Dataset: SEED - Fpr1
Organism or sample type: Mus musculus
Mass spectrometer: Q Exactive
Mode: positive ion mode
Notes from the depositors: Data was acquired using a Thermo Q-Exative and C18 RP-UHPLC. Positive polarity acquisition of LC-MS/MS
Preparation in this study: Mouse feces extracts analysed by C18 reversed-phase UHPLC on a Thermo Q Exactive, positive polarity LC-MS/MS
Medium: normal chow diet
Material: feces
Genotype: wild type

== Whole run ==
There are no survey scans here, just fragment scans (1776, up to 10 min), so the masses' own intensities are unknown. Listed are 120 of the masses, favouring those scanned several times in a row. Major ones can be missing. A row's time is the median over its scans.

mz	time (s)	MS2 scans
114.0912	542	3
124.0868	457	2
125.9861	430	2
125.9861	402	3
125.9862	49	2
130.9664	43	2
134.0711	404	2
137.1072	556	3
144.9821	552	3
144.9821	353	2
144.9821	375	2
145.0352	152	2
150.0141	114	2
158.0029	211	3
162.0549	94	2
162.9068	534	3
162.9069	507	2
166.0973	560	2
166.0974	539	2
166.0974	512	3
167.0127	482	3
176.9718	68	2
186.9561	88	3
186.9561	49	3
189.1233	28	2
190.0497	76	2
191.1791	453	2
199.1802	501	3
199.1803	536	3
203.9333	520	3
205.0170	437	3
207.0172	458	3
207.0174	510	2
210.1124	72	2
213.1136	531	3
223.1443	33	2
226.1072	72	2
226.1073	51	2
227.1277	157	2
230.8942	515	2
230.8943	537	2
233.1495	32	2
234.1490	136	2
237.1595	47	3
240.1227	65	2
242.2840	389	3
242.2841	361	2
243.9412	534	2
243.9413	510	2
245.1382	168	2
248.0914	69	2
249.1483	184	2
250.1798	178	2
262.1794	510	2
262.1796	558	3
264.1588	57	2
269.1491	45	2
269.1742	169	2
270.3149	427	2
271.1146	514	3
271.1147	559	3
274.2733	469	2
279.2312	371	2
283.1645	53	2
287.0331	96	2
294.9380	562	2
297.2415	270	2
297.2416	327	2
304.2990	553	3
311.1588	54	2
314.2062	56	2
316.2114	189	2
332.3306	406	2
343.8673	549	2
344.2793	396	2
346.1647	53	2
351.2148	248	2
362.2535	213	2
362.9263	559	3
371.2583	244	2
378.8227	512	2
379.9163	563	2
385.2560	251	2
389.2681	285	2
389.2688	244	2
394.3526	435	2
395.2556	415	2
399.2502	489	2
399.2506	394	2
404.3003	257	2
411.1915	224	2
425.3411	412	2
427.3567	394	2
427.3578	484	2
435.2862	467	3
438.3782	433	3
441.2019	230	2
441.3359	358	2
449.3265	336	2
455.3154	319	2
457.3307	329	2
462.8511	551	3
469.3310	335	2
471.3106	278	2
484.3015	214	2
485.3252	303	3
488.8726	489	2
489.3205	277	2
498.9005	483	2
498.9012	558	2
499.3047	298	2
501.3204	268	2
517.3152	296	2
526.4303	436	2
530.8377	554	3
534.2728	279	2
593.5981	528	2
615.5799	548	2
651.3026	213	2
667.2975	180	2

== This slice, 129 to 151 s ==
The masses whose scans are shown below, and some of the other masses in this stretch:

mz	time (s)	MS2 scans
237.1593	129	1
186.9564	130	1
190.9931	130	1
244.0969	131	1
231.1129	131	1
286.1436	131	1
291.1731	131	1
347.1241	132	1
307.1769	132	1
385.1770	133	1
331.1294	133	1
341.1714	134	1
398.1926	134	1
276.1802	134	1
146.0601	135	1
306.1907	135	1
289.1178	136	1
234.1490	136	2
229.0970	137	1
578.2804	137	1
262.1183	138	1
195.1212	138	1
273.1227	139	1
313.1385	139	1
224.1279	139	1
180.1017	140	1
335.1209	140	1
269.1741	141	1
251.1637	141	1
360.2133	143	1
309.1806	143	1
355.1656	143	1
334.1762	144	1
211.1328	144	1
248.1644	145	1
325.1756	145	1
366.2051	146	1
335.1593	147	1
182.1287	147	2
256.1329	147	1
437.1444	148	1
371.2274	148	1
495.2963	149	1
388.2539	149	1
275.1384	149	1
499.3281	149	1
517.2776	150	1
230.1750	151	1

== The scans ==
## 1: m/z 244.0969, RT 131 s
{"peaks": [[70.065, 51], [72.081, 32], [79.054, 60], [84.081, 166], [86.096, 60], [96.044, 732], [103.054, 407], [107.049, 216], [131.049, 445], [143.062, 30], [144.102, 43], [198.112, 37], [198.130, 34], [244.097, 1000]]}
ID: Ion formula C14H14NO3+; adduct and structure open. Estimated probability 0.94.
Annotated peaks: m/z 244.097 C14H14NO3+ precursor | m/z 131.049 C9H7O+ | m/z 107.049 C7H7O+ | m/z 103.054 C8H7+ | m/z 96.044 C5H6NO+ | m/z 79.054 C6H7+ | m/z 70.065 C4H8N+

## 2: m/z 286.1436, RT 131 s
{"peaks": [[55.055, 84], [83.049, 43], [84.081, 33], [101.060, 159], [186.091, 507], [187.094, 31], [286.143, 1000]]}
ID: Ion formula C17H20NO3+; adduct and structure open. Estimated probability 1.00.
Annotated peaks: m/z 286.143 C17H20NO3+ precursor | m/z 186.091 C12H12NO+ | m/z 101.060 C5H9O2+ | m/z 84.081 C5H10N+ | m/z 83.049 C5H7O+ | m/z 55.055 C4H7+

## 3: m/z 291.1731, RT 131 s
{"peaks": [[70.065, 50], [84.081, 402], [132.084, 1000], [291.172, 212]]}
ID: C13H27N2O3S+; most likely C13H26N2O3S as [M+H]+. No structure assigned. Estimated probability 0.99. Likely class: Carboxylic acids and derivatives.
Annotated peaks: m/z 291.172 C13H27N2O3S+ precursor | m/z 132.084 C6H14NS+ | m/z 84.081 C5H10N+ | m/z 70.065 C4H8N+

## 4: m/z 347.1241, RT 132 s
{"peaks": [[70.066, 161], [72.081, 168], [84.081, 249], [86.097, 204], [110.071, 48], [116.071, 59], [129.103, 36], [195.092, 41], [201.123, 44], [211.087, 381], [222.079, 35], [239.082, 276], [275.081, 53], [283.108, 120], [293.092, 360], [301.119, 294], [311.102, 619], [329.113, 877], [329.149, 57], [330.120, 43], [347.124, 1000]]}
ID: Best ion formula, uncertain: C17H19N2O6+. Estimated probability 0.69.
Chance of each structure for C17H18N2O6 [M+H]+: 0.11 O=C(O)c1cc2c([nH]c3ccccc32)c(C(O)CC(O)C(O)CO)n1 (in silico) | 0.89 none of these
Annotated peaks: m/z 347.124 C17H19N2O6+ precursor | m/z 329.113 C17H17N2O5+ (H2O lost) | m/z 311.102 C17H15N2O4+ (2 H2O lost) | m/z 301.119 C16H17N2O4+ (CH2O2 lost) | m/z 293.092 C17H13N2O3+ (3 H2O lost) | m/z 283.108 C16H15N2O3+ (CH2O2 + H2O lost) | m/z 275.081 C17H11N2O2+ | m/z 239.082 C14H11N2O2+ | m/z 211.087 C13H11N2O+ | m/z 195.092 C13H11N2+ | m/z 129.103 C6H13N2O+ | m/z 116.071 C5H10NO2+ | m/z 86.097 C5H12N+ | m/z 84.081 C5H10N+ | m/z 72.081 C4H10N+ | m/z 70.066 C4H8N+

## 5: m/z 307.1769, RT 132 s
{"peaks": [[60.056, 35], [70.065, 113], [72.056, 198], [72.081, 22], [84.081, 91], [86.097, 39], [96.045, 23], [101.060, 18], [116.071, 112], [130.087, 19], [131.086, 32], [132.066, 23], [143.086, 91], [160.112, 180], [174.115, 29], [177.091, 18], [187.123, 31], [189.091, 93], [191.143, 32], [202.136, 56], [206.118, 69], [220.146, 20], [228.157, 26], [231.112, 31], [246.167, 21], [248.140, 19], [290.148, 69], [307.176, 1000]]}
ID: C15H23N4O3+; most likely C15H22N4O3 as [M+H]+. No structure assigned. Estimated probability 0.74.
Annotated peaks: m/z 307.176 C15H23N4O3+ precursor | m/z 248.140 C13H18N3O2+ (C2H5NO lost) | m/z 231.112 C13H15N2O2+ (C2H8N2O lost) | m/z 206.118 C12H16NO2+ | m/z 191.143 C13H19O+ | m/z 189.091 C12H13O2+ | m/z 187.123 C12H15N2+ | m/z 177.091 C11H13O2+ | m/z 174.115 C11H14N2+• | m/z 160.112 C11H14N+ | m/z 143.086 C11H11+ | m/z 132.066 C5H10NO3+ | m/z 131.086 C10H11+ | m/z 130.087 C6H12NO2+ | m/z 116.071 C5H10NO2+ | m/z 101.060 C5H9O2+ | m/z 96.045 C5H6NO+ | m/z 86.097 C5H12N+ | m/z 84.081 C5H10N+ | m/z 72.081 C4H10N+ | m/z 70.065 C4H8N+

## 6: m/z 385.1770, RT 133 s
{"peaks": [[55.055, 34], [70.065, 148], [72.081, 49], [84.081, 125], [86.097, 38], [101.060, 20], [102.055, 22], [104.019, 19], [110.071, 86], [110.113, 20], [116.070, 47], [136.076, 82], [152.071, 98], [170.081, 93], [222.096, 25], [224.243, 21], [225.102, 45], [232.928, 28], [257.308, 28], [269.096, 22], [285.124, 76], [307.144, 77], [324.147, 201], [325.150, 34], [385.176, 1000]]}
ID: Low-mass fragments fit 170.081 C8H12NO3+, 152.071 C8H10NO2+, 136.076 C8H10NO+, 116.070 C5H10NO2+, 110.071 C5H8N3+, 102.055 C4H8NO2+, 101.060 C5H9O2+, 86.097 C5H12N+, 84.081 C5H10N+, 72.081 C4H10N+, 70.065 C4H8N+, 55.055 C4H7+. Often a marker: 136.076 (tyrosine immonium), 110.071 (histidine immonium), 86.097 (leucine or isoleucine immonium); isomers are possible. No confident formula. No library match.

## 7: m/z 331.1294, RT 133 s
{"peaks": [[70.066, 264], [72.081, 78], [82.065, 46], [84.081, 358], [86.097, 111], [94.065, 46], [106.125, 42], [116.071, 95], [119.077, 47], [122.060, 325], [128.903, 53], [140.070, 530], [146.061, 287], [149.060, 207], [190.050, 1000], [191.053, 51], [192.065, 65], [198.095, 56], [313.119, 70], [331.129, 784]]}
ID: Formula candidates: C17H19N2O5+ 0.65. The first would be C17H18N2O5 as [M+H]+. Assuming C17H19N2O5+: peaks explained: 313.119 C17H17N2O4+, 192.065 C10H10NO3+, 190.050 C10H8NO3+, 149.060 C9H9O2+, 146.061 C9H8NO+, 140.070 C7H10NO2+, 122.060 C7H8NO+, 116.071 C5H10NO2+, 94.065 C6H8N+, 86.097 C5H12N+, 84.081 C5H10N+, 82.065 C5H8N+, 72.081 C4H10N+, 70.066 C4H8N+. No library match.

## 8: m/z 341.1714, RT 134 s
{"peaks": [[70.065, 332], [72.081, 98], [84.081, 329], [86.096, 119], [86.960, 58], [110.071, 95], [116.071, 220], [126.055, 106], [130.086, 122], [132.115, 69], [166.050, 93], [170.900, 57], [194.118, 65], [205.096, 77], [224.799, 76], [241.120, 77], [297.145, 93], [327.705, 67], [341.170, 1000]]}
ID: Low-mass fragments fit 130.086 C6H12NO2+, 126.055 C6H8NO2+, 116.071 C5H10NO2+, 110.071 C5H8N3+, 86.096 C5H12N+, 84.081 C5H10N+, 72.081 C4H10N+, 70.065 C4H8N+. Often a marker: 110.071 (histidine immonium), 86.096 (leucine or isoleucine immonium), 84.081 (lysine or pipecolate immonium); isomers are possible. Formula candidates: C17H21N6O2+ 0.13. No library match.

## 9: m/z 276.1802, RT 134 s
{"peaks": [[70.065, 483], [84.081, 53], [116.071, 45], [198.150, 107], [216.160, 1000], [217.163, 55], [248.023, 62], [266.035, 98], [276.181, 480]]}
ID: C13H26NO5+; most likely C13H25NO5 as [M+H]+. No structure assigned. Estimated probability 0.83.
Annotated peaks: m/z 276.181 C13H26NO5+ precursor | m/z 216.160 C11H22NO3+ (C2H4O2 lost) | m/z 198.150 C11H20NO2+ (C2H6O3 lost) | m/z 116.071 C5H10NO2+ | m/z 84.081 C5H10N+ | m/z 70.065 C4H8N+

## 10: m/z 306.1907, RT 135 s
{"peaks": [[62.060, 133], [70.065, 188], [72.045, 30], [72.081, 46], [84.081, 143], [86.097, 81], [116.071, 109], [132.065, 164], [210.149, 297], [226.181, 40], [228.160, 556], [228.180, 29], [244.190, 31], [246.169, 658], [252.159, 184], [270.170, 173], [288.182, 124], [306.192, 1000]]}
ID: C14H28NO6+; most likely C14H27NO6 as [M+H]+. No structure assigned. Estimated probability 0.98.
Annotated peaks: m/z 306.192 C14H28NO6+ precursor | m/z 288.182 C14H26NO5+ (H2O lost) | m/z 270.170 C14H24NO4+ (2 H2O lost) | m/z 252.159 C14H22NO3+ (3 H2O lost) | m/z 246.169 C12H24NO4+ (C2H4O2 lost) | m/z 244.190 C13H26NO3+ (CH2O3 lost) | m/z 228.160 C12H22NO3+ (C2H6O3 lost) | m/z 226.181 C13H24NO2+ (CH4O4 lost) | m/z 210.149 C12H20NO2+ | m/z 132.065 C5H10NO3+ | m/z 116.071 C5H10NO2+ | m/z 86.097 C5H12N+ | m/z 84.081 C5H10N+ | m/z 72.081 C4H10N+ | m/z 72.045 C3H6NO+ | m/z 70.065 C4H8N+ | m/z 62.060 C2H8NO+

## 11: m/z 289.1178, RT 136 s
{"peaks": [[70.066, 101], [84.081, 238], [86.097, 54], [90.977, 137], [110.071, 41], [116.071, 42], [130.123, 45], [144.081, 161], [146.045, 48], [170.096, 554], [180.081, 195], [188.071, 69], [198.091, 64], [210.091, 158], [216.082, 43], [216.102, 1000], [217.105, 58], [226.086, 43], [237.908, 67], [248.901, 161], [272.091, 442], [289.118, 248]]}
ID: Ion formula C15H17N2O4+; adduct and structure open. Estimated probability 1.00. Likely class: Harmala alkaloids.
Annotated peaks: m/z 289.118 C15H17N2O4+ precursor | m/z 272.091 C15H14NO4+ (NH3 lost) | m/z 226.086 C14H12NO2+ (CH5NO2 lost) | m/z 216.102 C13H14NO2+ (C2H3NO2 lost) | m/z 210.091 C14H12NO+ (CH5NO3 lost) | m/z 198.091 C13H12NO+ (C2H5NO3 lost) | m/z 188.071 C11H10NO2+ | m/z 180.081 C13H10N+ | m/z 170.096 C12H12N+ | m/z 146.045 C5H8NO4+ | m/z 144.081 C10H10N+ | m/z 116.071 C5H10NO2+ | m/z 86.097 C5H12N+ | m/z 84.081 C5H10N+ | m/z 70.066 C4H8N+

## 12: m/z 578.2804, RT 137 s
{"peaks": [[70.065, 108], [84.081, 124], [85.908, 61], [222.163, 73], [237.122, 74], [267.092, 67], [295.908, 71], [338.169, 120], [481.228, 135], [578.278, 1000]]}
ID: C25H41N5NaO9+; most likely C25H41N5O9 as [M+Na]+. No structure assigned. This scan alone may not settle the call. Estimated probability 0.83.
Annotated peaks: m/z 578.278 C25H41N5NaO9+ precursor | m/z 338.169 C14H25N3NaO5+ | m/z 84.081 C5H10N+ | m/z 70.065 C4H8N+

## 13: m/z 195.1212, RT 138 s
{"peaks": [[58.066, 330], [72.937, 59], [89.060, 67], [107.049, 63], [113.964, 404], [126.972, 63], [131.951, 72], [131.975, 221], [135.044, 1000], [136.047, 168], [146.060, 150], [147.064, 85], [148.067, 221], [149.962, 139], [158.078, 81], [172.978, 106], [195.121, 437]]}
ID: Low-mass fragments fit 89.060 C4H9O2+, 58.066 C3H8N+. No confident formula. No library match.

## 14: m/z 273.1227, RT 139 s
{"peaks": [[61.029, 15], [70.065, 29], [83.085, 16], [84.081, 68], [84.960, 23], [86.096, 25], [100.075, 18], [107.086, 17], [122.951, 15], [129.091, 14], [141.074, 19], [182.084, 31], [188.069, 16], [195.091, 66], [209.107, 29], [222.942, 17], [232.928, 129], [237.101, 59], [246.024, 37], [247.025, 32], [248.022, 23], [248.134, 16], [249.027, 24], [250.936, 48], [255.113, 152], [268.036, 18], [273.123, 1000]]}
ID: Best ion formula, uncertain: C15H17N2O3+. Estimated probability 0.79.
Annotated peaks: m/z 273.123 C15H17N2O3+ precursor | m/z 255.113 C15H15N2O2+ (H2O lost) | m/z 237.101 C15H13N2O+ (2 H2O lost) | m/z 209.107 C14H13N2+ (CH2O2 + H2O lost) | m/z 195.091 C13H11N2+ (C2H6O3 lost) | m/z 182.084 C12H10N2+• | m/z 129.091 C7H13O2+ | m/z 107.086 C8H11+ | m/z 100.075 C5H10NO+ | m/z 86.096 C5H12N+ | m/z 84.081 C5H10N+ | m/z 83.085 C6H11+ | m/z 70.065 C4H8N+ | m/z 61.029 C2H5O2+

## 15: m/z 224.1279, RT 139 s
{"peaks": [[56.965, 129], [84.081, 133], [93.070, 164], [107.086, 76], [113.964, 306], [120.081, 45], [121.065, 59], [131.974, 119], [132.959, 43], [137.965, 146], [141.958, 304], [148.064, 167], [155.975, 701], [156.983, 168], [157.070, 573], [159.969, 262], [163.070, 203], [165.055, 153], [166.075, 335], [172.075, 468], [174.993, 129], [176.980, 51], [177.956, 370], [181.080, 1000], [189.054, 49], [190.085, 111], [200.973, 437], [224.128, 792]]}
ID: Best ion formula, uncertain: C12H18NO3+. Some main peaks are unassigned, so the spectrum may be mixed.

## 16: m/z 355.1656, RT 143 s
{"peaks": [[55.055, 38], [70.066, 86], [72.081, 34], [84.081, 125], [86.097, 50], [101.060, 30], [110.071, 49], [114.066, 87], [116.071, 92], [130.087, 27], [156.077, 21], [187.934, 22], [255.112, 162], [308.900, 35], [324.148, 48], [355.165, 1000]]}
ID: Low-mass fragments fit 130.087 C6H12NO2+, 116.071 C5H10NO2+, 110.071 C5H8N3+, 101.060 C5H9O2+, 86.097 C5H12N+, 84.081 C5H10N+, 72.081 C4H10N+, 70.066 C4H8N+, 55.055 C4H7+. Often a marker: 110.071 (histidine immonium), 86.097 (leucine or isoleucine immonium), 84.081 (lysine or pipecolate immonium); isomers are possible. No confident formula. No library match.

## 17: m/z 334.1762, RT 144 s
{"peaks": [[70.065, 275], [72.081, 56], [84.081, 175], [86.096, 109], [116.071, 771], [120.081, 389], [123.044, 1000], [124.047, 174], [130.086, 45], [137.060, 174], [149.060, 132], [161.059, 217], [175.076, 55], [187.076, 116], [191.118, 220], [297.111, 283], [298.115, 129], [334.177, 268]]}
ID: [M+H]+ of C17H23N3O4; a weak lead is Ala-Phe-Pro, CC(N)C(=O)NC(Cc1ccccc1)C(=O)N1CCCC1C(=O)O or something close to it. Estimated probability 0.51.
Chance of each structure for C17H23N3O4 [M+H]+: 0.23 Ala-Phe-Pro, CC(N)C(=O)NC(Cc1ccccc1)C(=O)N1CCCC1C(=O)O | 0.14 Phe-Ala-Pro, CC(NC(=O)C(N)Cc1ccccc1)C(=O)N1CCCC1C(=O)O | 0.63 none of these
Annotated peaks: m/z 334.177 C17H24N3O4+ precursor | m/z 191.118 C11H15N2O+ | m/z 187.076 C12H11O2+ | m/z 175.076 C11H11O2+ | m/z 161.059 C10H9O2+ | m/z 149.060 C9H9O2+ | m/z 137.060 C8H9O2+ | m/z 130.086 C6H12NO2+ | m/z 123.044 C7H7O2+ | m/z 120.081 C8H10N+ | m/z 116.071 C5H10NO2+ | m/z 86.096 C5H12N+ | m/z 84.081 C5H10N+ | m/z 72.081 C4H10N+ | m/z 70.065 C4H8N+

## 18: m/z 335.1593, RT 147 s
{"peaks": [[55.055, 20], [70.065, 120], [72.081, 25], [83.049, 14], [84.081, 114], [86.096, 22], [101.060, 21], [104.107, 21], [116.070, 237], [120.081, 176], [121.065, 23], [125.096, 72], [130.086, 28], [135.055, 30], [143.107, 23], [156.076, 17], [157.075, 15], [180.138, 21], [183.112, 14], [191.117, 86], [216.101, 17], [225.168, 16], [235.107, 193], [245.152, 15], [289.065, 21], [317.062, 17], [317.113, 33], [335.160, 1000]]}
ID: Best ion formula, uncertain: C17H23N2O5+. Estimated probability 0.76. Likely class: Carboxylic acids and derivatives.
Annotated peaks: m/z 335.160 C17H23N2O5+ precursor | m/z 245.152 C16H21O2+ (CH2N2O3 lost) | m/z 235.107 C12H15N2O3+ | m/z 191.117 C11H15N2O+ | m/z 183.112 C9H15N2O2+ | m/z 180.138 C11H18NO+ | m/z 157.075 C10H9N2+ | m/z 143.107 C8H15O2+ | m/z 135.055 C7H7N2O+ | m/z 130.086 C6H12NO2+ | m/z 125.096 C8H13O+ | m/z 121.065 C8H9O+ | m/z 120.081 C8H10N+ | m/z 116.070 C5H10NO2+ | m/z 104.107 C5H14NO+ | m/z 101.060 C5H9O2+ | m/z 86.096 C5H12N+ | m/z 84.081 C5H10N+ | m/z 83.049 C5H7O+ | m/z 72.081 C4H10N+ | m/z 70.065 C4H8N+ | m/z 55.055 C4H7+

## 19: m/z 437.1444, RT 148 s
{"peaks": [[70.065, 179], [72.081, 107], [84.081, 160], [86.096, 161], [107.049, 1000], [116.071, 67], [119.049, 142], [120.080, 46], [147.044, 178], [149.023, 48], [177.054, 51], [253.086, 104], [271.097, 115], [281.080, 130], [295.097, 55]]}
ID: Low-mass fragments fit 116.071 C5H10NO2+, 107.049 C7H7O+, 86.096 C5H12N+, 84.081 C5H10N+, 72.081 C4H10N+, 70.065 C4H8N+. Often a marker: 86.096 (leucine or isoleucine immonium), 84.081 (lysine or pipecolate immonium), 70.065 (proline immonium); isomers are possible. Formula candidates: C22H21N4O6+ 0.09. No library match.

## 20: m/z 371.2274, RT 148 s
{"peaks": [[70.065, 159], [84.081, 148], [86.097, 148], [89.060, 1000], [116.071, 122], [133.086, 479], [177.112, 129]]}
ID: Low-mass fragments fit 133.086 C6H13O3+, 116.071 C5H10NO2+, 89.060 C4H9O2+, 86.097 C5H12N+, 84.081 C5H10N+, 70.065 C4H8N+. Often a marker: 133.086 (polyethylene glycol unit), 89.060 (polyethylene glycol unit), 70.065 (proline immonium); isomers are possible. No confident formula. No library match.

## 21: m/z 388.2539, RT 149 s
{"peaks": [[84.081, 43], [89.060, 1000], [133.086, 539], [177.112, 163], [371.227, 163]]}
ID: Likely Octaethylene glycol, OCCOCCOCCOCCOCCOCCOCCOCCO (C16H34O9, [M+NH4]+). Estimated probability 0.90. Likely class: Organooxygen compounds.
Chance of each structure for C16H34O9 [M+NH4]+: 0.90 Octaethylene glycol, OCCOCCOCCOCCOCCOCCOCCOCCO | 0.10 none of these
Annotated peaks: m/z 371.227 C16H35O9+ (NH3 lost) | m/z 177.112 C8H17O4+ from *CCOCCOCCOCCO | m/z 133.086 C6H13O3+ from *CCOCCOCCO | m/z 89.060 C4H9O2+ from *CCOCCO

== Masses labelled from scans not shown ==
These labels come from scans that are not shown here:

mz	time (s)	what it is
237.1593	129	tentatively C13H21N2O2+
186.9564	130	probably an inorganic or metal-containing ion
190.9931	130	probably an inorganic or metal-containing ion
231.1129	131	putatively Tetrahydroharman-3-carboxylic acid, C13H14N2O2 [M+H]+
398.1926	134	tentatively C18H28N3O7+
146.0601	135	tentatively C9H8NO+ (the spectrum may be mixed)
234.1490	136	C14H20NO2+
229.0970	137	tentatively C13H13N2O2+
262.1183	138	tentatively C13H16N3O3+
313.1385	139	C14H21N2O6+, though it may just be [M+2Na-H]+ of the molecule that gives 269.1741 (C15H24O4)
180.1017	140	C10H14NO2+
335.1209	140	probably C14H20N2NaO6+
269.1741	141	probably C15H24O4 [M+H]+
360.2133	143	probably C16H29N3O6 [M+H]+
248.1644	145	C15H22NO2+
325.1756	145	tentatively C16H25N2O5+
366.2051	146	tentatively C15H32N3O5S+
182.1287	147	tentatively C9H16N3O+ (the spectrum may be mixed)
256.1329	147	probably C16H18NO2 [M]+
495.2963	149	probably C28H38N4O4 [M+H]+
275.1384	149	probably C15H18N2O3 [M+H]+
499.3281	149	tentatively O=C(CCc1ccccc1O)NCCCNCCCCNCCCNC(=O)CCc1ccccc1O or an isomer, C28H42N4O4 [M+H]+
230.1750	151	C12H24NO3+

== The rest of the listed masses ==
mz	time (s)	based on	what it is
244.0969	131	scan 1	C14H14NO3+
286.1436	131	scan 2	C17H20NO3+
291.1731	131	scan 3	probably C13H26N2O3S [M+H]+
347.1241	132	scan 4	tentatively C17H19N2O6+
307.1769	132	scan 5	probably C15H22N4O3 [M+H]+
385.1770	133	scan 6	no label
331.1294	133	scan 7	no label
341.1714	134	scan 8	no label
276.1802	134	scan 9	probably C13H25NO5 [M+H]+
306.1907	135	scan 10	probably C14H27NO6 [M+H]+
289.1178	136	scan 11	C15H17N2O4+
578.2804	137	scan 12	probably C25H41N5O9 [M+Na]+
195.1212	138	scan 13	no label
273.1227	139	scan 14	tentatively C15H17N2O3+
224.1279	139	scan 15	tentatively C12H18NO3+ (the spectrum may be mixed)
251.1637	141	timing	probably [M+H-H2O]+ of the molecule that gives 269.1741 (C15H24O4)
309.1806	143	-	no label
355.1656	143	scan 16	no label
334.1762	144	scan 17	tentatively Ala-Phe-Pro or an isomer, C17H23N3O4 [M+H]+
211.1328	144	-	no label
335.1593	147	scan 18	tentatively C17H23N2O5+
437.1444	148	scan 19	no label
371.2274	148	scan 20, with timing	probably [M+H]+ of the molecule that gives 388.2539 (likely Octaethylene glycol), usually a lab contaminant
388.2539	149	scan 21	likely Octaethylene glycol, C16H34O9 [M+NH4]+, usually a lab contaminant
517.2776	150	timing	probably [M+Na]+ of the molecule that gives 495.2963 (C28H38N4O4)

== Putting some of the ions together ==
- At 141 s, 2 masses probably come from one molecule, C15H24O4: 269.1741 [M+H]+ and 251.1637 [M+H-H2O]+.
- At 149 s, 2 masses probably come from one molecule, C28H38N4O4: 495.2963 [M+H]+ and 517.2776 [M+Na]+.
- At 149 s, 2 masses probably come from one molecule, likely Octaethylene glycol (C16H34O9), usually a lab contaminant: 388.2539 [M+NH4]+ and 371.2274 [M+H]+.